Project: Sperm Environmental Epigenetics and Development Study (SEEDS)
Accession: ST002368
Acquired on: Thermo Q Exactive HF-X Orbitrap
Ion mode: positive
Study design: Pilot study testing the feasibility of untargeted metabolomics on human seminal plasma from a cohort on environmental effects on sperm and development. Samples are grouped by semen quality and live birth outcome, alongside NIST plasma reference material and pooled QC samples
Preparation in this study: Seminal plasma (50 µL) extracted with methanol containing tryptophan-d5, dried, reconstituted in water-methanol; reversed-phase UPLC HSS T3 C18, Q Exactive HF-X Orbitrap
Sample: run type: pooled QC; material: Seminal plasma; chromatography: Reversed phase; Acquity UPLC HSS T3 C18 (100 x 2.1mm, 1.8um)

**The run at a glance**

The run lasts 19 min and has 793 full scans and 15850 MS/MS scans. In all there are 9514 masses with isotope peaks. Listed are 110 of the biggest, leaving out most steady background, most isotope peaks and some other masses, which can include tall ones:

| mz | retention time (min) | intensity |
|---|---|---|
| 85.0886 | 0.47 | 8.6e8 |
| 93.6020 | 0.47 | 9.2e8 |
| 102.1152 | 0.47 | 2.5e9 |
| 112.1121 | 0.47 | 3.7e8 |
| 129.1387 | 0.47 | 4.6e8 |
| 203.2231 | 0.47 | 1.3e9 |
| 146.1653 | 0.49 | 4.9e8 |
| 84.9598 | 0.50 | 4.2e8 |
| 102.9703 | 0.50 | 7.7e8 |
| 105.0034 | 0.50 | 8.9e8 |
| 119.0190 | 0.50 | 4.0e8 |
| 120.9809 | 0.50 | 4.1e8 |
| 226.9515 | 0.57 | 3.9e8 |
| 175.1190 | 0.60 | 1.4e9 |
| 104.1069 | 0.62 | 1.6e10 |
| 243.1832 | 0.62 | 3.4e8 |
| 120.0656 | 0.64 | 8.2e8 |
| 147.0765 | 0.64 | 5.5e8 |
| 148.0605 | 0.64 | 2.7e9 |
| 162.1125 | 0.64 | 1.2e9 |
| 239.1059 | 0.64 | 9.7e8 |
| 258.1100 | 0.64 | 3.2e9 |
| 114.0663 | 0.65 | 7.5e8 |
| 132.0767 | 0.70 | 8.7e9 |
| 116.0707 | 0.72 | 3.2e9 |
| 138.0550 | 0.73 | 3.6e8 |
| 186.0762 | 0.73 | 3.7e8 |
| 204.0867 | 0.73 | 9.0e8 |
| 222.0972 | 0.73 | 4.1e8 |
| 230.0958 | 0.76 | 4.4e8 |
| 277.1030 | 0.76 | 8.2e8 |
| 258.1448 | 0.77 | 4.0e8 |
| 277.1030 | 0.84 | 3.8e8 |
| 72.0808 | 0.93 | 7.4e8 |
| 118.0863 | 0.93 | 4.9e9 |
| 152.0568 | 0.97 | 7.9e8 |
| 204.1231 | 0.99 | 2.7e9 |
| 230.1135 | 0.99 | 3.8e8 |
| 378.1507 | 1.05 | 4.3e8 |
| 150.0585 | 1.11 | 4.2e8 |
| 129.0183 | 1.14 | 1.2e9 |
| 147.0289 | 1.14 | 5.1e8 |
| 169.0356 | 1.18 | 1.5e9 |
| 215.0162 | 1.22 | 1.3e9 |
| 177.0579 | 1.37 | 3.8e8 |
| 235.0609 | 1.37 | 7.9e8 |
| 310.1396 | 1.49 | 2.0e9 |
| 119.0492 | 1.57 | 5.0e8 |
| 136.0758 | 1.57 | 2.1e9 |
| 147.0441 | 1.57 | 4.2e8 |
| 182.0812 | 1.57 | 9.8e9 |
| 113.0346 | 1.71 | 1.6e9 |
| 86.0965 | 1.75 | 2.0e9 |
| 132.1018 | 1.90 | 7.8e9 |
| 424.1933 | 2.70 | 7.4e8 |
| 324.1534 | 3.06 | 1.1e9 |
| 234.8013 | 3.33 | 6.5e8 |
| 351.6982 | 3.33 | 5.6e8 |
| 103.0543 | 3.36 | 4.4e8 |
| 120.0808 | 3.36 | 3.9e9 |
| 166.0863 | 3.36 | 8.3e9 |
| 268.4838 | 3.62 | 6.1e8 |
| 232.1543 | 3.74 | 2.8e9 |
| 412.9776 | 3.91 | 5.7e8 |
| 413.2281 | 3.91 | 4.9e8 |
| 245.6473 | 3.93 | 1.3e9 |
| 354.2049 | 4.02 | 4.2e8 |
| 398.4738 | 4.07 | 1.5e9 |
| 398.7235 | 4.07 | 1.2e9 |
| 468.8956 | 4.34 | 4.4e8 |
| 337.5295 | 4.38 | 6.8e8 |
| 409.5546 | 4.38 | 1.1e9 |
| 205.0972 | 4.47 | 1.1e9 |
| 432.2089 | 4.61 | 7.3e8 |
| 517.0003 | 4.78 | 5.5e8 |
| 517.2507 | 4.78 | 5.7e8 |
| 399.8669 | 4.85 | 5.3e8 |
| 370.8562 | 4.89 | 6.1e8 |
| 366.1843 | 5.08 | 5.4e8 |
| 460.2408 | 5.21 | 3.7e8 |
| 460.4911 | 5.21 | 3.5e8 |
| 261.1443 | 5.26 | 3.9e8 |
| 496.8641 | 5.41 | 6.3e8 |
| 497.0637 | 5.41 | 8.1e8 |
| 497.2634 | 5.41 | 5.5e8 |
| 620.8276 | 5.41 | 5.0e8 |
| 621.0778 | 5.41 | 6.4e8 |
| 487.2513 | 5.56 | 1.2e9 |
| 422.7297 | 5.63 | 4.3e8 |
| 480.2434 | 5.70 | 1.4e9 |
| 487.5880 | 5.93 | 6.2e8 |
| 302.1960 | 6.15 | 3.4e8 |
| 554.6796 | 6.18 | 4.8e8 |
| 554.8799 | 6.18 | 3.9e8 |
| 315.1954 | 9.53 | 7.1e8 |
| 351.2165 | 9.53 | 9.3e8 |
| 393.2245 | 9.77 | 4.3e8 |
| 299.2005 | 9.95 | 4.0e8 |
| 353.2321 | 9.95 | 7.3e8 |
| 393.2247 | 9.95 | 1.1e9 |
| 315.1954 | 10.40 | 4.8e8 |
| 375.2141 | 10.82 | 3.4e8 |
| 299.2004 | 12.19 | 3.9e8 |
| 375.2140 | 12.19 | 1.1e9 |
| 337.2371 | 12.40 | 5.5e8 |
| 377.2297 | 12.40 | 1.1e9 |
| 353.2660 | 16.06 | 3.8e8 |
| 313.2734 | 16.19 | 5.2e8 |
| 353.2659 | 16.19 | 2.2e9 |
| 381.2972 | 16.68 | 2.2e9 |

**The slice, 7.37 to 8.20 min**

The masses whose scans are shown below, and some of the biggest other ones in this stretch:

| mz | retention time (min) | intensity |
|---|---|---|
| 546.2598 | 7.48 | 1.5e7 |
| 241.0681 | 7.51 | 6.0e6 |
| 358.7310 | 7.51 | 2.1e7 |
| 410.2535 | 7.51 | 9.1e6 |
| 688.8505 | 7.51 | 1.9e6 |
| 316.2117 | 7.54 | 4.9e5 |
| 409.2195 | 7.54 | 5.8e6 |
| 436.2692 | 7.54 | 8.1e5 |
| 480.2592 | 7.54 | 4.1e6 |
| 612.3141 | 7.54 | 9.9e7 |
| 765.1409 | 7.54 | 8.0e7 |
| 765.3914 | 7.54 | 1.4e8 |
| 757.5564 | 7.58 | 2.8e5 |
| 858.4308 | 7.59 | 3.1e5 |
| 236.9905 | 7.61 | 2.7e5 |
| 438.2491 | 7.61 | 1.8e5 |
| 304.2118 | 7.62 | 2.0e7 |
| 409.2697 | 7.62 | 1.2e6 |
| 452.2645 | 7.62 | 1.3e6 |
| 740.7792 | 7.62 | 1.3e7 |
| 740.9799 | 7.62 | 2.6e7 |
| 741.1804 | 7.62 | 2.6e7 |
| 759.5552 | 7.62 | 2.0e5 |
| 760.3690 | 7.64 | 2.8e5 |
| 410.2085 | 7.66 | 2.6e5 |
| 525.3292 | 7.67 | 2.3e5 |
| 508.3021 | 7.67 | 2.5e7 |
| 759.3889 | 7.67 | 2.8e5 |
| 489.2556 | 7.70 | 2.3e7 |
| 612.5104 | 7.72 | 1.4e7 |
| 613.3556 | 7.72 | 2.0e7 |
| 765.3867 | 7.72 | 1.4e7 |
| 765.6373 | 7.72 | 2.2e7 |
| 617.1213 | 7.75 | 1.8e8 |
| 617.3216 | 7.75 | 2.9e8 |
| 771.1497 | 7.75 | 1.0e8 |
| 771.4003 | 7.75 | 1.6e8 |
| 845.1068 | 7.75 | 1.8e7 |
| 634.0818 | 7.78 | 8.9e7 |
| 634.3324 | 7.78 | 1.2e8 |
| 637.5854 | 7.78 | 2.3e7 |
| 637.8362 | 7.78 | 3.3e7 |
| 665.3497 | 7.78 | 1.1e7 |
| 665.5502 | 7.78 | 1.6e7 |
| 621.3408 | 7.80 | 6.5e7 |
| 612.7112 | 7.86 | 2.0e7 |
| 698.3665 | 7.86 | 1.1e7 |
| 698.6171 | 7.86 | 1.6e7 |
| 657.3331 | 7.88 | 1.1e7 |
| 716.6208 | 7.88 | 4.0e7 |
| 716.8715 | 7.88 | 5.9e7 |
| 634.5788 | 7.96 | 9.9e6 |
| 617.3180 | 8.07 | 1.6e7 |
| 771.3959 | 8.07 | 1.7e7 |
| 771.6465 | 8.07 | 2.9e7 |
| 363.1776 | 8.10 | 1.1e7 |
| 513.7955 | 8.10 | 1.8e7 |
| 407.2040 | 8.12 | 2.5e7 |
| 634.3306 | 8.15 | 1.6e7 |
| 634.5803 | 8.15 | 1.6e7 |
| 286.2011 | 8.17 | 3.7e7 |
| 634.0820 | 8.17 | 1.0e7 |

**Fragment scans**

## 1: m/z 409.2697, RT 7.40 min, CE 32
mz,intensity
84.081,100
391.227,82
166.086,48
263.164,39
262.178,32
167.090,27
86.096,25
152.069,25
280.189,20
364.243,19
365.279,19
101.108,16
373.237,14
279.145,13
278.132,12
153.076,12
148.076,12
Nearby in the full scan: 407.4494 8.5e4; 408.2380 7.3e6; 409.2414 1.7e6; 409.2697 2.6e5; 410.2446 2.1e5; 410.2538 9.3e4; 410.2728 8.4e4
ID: Composition C22H37N2O5+; not identified further. A better scan would help confirm this. (p = 0.93) The spectrum may be mixed.
Annotated peaks:
- 365.279: C21H37N2O3+ (loss of CO2)
- 263.164: C16H23O3+
- 166.086: C9H12NO2+
- 153.076: C5H13O5+
- 148.076: C9H10NO+
- 101.108: C5H13N2+
- 86.096: C5H12N+
- 84.081: C5H10N+

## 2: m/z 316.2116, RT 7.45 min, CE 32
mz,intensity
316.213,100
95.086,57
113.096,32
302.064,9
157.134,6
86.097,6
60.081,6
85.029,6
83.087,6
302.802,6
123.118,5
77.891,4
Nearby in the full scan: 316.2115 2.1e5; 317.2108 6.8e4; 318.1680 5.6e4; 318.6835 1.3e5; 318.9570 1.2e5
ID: Ion C16H30NO5+, likely [M+H]+ of C16H29NO5; structure open. (p = 0.85).
Annotated peaks:
- 316.213: C16H30NO5+ precursor
- 113.096: C7H13O+
- 95.086: C7H11+
- 86.097: C5H12N+
- 85.029: C4H5O2+
- 60.081: C3H10N+

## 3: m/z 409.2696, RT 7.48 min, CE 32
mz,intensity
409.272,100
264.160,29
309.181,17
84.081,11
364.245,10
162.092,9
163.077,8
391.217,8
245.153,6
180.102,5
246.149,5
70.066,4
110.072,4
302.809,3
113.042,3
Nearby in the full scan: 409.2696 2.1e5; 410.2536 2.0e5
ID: Tentative composition C22H37N2O5+. (p = 0.51).
Annotated peaks:
- 409.272: C22H37N2O5+ precursor
- 309.181: C16H25N2O4+
- 264.160: C15H22NO3+
- 246.149: C15H20NO2+
- 245.153: C16H21O2+
- 180.102: C10H14NO2+
- 162.092: C10H12NO+
- 84.081: C5H10N+
- 70.066: C4H8N+

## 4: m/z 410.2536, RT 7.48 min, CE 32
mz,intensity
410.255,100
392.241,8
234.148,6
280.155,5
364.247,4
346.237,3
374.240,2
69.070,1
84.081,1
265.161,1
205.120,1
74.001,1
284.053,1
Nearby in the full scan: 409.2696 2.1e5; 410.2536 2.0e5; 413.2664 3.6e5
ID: Composition C22H36NO6+; not identified further. A better scan would help confirm this.

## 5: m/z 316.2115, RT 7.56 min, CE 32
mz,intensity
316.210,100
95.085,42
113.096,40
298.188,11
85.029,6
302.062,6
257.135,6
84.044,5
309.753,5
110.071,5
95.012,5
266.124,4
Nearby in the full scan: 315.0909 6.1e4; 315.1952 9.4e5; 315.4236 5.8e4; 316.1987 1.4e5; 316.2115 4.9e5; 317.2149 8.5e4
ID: Formula candidates: C16H30NO5+, score 0.66. If C16H30NO5+: fragments: 113.096 C7H13O+, 95.085 C7H11+, 95.012 C5H3O2+, 85.029 C4H5O2+, 84.044 C4H6NO+.

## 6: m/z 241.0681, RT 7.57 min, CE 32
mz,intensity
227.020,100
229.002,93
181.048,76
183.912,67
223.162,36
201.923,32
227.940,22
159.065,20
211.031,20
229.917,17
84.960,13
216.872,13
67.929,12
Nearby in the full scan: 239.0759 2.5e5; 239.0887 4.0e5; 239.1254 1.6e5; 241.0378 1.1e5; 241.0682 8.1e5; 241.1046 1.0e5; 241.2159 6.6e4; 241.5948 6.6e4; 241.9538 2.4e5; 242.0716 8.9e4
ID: Composition C9H14NaO6+; not identified further. Much of the strong signal is not assigned to this ion.

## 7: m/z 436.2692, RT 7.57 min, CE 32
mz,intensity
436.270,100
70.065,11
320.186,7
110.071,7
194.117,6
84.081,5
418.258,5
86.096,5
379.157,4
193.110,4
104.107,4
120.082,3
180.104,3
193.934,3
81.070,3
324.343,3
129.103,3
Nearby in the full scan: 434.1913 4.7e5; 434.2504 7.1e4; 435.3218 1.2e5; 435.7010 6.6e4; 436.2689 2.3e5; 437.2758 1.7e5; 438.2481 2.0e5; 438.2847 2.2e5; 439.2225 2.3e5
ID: By mass alone: 110.071 C5H8N3+, 104.107 C5H14NO+, 86.096 C5H12N+, 84.081 C5H10N+, 81.070 C6H9+, 70.065 C4H8N+.

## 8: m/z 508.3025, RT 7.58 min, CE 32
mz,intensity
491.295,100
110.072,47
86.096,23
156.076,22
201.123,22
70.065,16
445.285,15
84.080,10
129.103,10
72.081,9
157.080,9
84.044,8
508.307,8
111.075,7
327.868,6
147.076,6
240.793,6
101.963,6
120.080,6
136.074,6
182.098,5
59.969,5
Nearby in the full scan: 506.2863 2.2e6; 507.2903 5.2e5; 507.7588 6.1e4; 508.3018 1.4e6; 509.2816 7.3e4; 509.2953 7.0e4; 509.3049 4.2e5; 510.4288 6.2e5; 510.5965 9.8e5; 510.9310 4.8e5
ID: Ion C26H42N3O7+, likely [M+H]+ of C26H41N3O7; structure open. A better scan would help confirm this. (p = 0.75).
Annotated peaks:
- 508.307: C26H42N3O7+ precursor
- 201.123: C9H17N2O3+
- 156.076: C6H10N3O2+
- 147.076: C5H11N2O3+
- 129.103: C6H13N2O+
- 110.072: C5H8N3+
- 86.096: C5H12N+
- 84.080: C5H10N+
- 84.044: C4H6NO+
- 72.081: C4H10N+
- 70.065: C4H8N+

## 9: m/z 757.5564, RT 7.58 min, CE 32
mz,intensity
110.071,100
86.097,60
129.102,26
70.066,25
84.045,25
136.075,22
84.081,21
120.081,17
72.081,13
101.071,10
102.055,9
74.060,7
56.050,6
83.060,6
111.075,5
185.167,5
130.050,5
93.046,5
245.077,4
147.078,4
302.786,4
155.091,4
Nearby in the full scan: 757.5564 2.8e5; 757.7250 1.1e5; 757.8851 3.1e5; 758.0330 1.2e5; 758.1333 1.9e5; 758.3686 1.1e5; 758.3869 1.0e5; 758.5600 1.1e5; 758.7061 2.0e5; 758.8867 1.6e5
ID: By mass alone: 130.050 C5H8NO3+, 129.102 C6H13N2O+, 120.081 C8H10N+, 110.071 C5H8N3+, 102.055 C4H8NO2+, 101.071 C4H9N2O+, 86.097 C5H12N+, 84.081 C5H10N+, 84.045 C4H6NO+, 83.060 C4H7N2+, 74.060 C3H8NO+, 72.081 C4H10N+, 70.066 C4H8N+, 56.050 C3H6N+. The spectrum may be mixed.

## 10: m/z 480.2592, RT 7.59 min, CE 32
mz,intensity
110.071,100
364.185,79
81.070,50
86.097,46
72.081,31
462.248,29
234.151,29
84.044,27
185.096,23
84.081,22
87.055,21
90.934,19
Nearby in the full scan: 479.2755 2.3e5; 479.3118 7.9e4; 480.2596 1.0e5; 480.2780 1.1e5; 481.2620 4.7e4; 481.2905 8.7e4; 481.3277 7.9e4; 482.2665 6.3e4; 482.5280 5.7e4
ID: By mass alone: 110.071 C5H8N3+, 87.055 C3H7N2O+, 84.081 C5H10N+, 84.044 C4H6NO+, 81.070 C6H9+, 72.081 C4H10N+. The spectrum may be mixed.

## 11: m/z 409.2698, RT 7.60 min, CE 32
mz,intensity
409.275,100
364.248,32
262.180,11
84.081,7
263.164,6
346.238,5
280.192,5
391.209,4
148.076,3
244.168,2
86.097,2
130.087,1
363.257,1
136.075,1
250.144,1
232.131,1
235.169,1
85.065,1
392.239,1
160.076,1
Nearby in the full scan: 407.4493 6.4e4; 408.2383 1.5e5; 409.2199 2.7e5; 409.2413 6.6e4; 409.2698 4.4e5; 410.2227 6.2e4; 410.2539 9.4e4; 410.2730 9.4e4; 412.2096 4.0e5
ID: Losses from the precursor: CH3NO to 364.248. Formula candidates: C22H37N2O5+, score 0.81. If C22H37N2O5+: fragment formulas: 364.248 C21H34NO4+, 346.238 C21H32NO3+, 280.192 C16H26NO3+, 263.164 C16H23O3+, 262.180 C16H24NO2+, 148.076 C9H10NO+, 86.097 C5H12N+, 84.081 C5H10N+.

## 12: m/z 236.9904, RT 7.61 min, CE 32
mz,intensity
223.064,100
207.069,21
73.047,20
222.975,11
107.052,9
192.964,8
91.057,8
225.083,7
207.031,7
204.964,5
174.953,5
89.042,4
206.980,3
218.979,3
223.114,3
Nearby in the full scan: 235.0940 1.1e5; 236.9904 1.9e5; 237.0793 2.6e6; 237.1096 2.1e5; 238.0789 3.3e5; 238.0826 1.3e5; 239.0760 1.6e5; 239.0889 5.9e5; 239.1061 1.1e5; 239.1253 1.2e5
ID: Reads as siloxane background ion. (p = 0.95) The spectrum may be mixed.

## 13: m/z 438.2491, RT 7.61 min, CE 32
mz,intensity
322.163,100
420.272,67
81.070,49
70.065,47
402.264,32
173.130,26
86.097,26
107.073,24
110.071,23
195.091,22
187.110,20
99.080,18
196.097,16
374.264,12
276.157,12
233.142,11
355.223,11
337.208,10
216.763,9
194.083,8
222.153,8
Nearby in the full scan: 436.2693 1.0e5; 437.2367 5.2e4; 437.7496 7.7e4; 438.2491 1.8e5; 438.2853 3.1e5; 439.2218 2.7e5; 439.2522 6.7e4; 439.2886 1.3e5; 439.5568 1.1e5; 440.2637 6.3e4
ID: By mass alone: 110.071 C5H8N3+, 99.080 C6H11O+, 86.097 C5H12N+, 81.070 C6H9+, 70.065 C4H8N+. The spectrum may be mixed.

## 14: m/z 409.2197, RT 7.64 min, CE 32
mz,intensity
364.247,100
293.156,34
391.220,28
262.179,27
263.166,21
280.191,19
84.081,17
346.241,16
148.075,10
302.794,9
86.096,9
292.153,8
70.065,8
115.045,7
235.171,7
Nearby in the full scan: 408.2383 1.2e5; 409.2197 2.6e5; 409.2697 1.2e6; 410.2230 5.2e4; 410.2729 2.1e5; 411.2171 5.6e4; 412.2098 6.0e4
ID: By mass alone: 86.096 C5H12N+, 84.081 C5H10N+, 70.065 C4H8N+. The spectrum may be mixed.

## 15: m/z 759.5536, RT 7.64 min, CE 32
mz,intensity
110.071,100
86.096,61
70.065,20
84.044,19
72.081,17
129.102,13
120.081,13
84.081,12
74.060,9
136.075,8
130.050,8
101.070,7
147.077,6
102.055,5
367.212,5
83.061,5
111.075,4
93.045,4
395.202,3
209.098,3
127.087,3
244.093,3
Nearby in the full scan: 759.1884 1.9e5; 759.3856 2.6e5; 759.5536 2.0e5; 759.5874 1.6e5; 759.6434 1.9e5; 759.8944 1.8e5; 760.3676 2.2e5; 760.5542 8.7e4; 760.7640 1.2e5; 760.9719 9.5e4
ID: By mass alone: 147.077 C5H11N2O3+, 130.050 C5H8NO3+, 129.102 C6H13N2O+, 120.081 C8H10N+, 110.071 C5H8N3+, 102.055 C4H8NO2+, 86.096 C5H12N+, 84.081 C5H10N+, 84.044 C4H6NO+, 74.060 C3H8NO+, 72.081 C4H10N+, 70.065 C4H8N+. The spectrum may be mixed.

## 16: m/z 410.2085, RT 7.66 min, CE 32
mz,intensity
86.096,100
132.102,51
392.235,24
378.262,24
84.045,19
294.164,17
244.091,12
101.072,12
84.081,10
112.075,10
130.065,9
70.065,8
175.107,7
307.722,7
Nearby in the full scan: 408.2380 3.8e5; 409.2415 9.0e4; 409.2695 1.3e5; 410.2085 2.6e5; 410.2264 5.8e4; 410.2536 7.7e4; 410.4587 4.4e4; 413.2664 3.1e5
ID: By mass alone: 132.102 C6H14NO2+, 130.065 C9H8N+, 86.096 C5H12N+, 84.081 C5H10N+, 84.045 C4H6NO+, 70.065 C4H8N+. Formula candidates: C18H33N3NaO4S+, score 0.15.

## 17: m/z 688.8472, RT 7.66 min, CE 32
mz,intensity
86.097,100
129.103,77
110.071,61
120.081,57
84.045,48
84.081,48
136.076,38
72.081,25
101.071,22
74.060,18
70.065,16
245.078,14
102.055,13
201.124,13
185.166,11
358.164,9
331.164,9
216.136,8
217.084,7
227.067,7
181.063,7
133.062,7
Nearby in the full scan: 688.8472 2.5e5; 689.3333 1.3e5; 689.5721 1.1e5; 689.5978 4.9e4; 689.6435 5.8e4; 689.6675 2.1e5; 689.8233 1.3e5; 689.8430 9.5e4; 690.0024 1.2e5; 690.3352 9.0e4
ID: By mass alone: 136.076 C8H10NO+, 129.103 C6H13N2O+, 120.081 C8H10N+, 110.071 C5H8N3+, 102.055 C4H8NO2+, 101.071 C4H9N2O+, 86.097 C5H12N+, 84.081 C5H10N+, 84.045 C4H6NO+, 74.060 C3H8NO+, 72.081 C4H10N+, 70.065 C4H8N+.

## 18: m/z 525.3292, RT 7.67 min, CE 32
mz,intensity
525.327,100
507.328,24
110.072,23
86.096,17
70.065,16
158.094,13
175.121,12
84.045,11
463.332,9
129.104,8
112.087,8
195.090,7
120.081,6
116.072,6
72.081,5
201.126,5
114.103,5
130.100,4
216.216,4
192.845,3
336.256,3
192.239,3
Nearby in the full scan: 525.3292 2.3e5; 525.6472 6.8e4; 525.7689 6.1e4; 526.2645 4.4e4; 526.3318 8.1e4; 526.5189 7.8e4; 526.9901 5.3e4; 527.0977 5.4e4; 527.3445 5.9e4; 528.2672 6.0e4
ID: Tentative composition C26H45N4O7+. (p = 0.79).
Annotated peaks:
- 525.327: C26H45N4O7+ precursor
- 336.256: C23H32N2+•
- 201.126: C12H15N3+•
- 195.090: C10H13NO3+•
- 120.081: C8H10N+
- 114.103: C5H12N3+
- 112.087: C5H10N3+
- 110.072: C5H8N3+
- 86.096: C5H12N+
- 84.045: C4H6NO+
- 72.081: C4H10N+
- 70.065: C4H8N+

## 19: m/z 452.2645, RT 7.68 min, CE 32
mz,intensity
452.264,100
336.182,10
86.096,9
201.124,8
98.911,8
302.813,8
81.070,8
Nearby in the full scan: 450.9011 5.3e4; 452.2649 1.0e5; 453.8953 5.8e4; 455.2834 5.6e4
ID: Tentative composition C24H38NO7+. A better scan would help confirm this.

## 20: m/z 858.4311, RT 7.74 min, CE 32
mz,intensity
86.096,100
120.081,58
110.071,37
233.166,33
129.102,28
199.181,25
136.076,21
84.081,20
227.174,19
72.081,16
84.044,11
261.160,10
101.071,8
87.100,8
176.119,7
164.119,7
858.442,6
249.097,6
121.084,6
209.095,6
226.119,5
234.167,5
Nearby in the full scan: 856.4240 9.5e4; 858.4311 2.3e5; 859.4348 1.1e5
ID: By mass alone: 136.076 C8H10NO+, 129.102 C6H13N2O+, 120.081 C8H10N+, 110.071 C5H8N3+, 101.071 C4H9N2O+, 86.096 C5H12N+, 84.081 C5H10N+, 84.044 C4H6NO+, 72.081 C4H10N+.

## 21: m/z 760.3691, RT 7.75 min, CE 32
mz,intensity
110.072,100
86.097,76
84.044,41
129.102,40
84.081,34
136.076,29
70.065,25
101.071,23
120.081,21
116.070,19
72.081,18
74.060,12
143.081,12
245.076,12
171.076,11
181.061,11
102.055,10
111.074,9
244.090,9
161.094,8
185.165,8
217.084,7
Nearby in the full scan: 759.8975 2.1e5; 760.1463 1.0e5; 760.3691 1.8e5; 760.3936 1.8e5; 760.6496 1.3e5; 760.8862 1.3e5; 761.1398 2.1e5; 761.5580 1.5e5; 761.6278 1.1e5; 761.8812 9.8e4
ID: By mass alone: 171.076 C7H11N2O3+, 143.081 C6H11N2O2+, 136.076 C8H10NO+, 129.102 C6H13N2O+, 120.081 C8H10N+, 116.070 C5H10NO2+, 110.072 C5H8N3+, 102.055 C4H8NO2+, 101.071 C4H9N2O+, 86.097 C5H12N+, 84.081 C5H10N+, 84.044 C4H6NO+, 74.060 C3H8NO+, 72.081 C4H10N+, 70.065 C4H8N+. The spectrum may be mixed.

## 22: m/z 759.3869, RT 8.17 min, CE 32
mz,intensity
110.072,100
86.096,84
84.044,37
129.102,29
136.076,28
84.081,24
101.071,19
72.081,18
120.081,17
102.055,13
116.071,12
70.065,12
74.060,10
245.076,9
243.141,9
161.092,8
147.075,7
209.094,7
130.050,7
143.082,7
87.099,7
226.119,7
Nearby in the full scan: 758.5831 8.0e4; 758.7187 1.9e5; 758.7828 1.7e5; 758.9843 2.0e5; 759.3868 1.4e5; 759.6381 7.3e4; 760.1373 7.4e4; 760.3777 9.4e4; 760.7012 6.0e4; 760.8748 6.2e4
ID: By mass alone: 161.092 C6H13N2O3+, 143.082 C6H11N2O2+, 136.076 C8H10NO+, 130.050 C5H8NO3+, 129.102 C6H13N2O+, 120.081 C8H10N+, 116.071 C5H10NO2+, 110.072 C5H8N3+, 102.055 C4H8NO2+, 101.071 C4H9N2O+, 86.096 C5H12N+, 84.081 C5H10N+, 84.044 C4H6NO+, 74.060 C3H8NO+, 72.081 C4H10N+, 70.065 C4H8N+. The spectrum may be mixed.

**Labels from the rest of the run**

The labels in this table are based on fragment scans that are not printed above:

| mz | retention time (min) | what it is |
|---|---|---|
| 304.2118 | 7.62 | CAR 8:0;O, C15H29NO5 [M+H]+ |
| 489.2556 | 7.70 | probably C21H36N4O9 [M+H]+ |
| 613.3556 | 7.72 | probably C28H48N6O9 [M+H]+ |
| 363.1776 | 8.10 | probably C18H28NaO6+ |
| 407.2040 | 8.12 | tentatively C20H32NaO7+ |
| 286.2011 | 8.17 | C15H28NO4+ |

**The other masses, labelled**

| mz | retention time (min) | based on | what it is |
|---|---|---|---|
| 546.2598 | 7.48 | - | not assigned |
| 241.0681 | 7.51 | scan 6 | probably C9H14NaO6+ (the spectrum may be mixed) |
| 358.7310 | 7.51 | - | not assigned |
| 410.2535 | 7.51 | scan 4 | probably C22H36NO6+ |
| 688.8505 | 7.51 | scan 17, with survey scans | probably an isotope peak of 688.3494 |
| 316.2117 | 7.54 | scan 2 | probably C16H29NO5 [M+H]+ |
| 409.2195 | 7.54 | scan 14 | not assigned |
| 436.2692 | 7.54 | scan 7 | not assigned |
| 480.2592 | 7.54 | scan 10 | not assigned |
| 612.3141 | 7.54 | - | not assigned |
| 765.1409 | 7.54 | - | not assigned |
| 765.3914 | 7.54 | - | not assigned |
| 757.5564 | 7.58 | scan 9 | not assigned |
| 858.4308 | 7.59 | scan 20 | not assigned |
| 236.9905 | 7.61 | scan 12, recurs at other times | probably a siloxane background ion (perhaps background, or a peak's tail) |
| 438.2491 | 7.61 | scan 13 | not assigned |
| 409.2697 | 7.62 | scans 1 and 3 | probably C22H37N2O5+ (the spectrum may be mixed) |
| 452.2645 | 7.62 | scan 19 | tentatively C24H38NO7+ |
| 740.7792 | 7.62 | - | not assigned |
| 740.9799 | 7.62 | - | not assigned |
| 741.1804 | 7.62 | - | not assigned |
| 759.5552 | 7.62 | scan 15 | not assigned |
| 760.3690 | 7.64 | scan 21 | not assigned |
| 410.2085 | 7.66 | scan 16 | not assigned |
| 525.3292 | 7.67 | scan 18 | tentatively C26H45N4O7+ |
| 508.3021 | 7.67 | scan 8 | probably C26H41N3O7 [M+H]+ |
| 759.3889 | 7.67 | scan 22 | not assigned |
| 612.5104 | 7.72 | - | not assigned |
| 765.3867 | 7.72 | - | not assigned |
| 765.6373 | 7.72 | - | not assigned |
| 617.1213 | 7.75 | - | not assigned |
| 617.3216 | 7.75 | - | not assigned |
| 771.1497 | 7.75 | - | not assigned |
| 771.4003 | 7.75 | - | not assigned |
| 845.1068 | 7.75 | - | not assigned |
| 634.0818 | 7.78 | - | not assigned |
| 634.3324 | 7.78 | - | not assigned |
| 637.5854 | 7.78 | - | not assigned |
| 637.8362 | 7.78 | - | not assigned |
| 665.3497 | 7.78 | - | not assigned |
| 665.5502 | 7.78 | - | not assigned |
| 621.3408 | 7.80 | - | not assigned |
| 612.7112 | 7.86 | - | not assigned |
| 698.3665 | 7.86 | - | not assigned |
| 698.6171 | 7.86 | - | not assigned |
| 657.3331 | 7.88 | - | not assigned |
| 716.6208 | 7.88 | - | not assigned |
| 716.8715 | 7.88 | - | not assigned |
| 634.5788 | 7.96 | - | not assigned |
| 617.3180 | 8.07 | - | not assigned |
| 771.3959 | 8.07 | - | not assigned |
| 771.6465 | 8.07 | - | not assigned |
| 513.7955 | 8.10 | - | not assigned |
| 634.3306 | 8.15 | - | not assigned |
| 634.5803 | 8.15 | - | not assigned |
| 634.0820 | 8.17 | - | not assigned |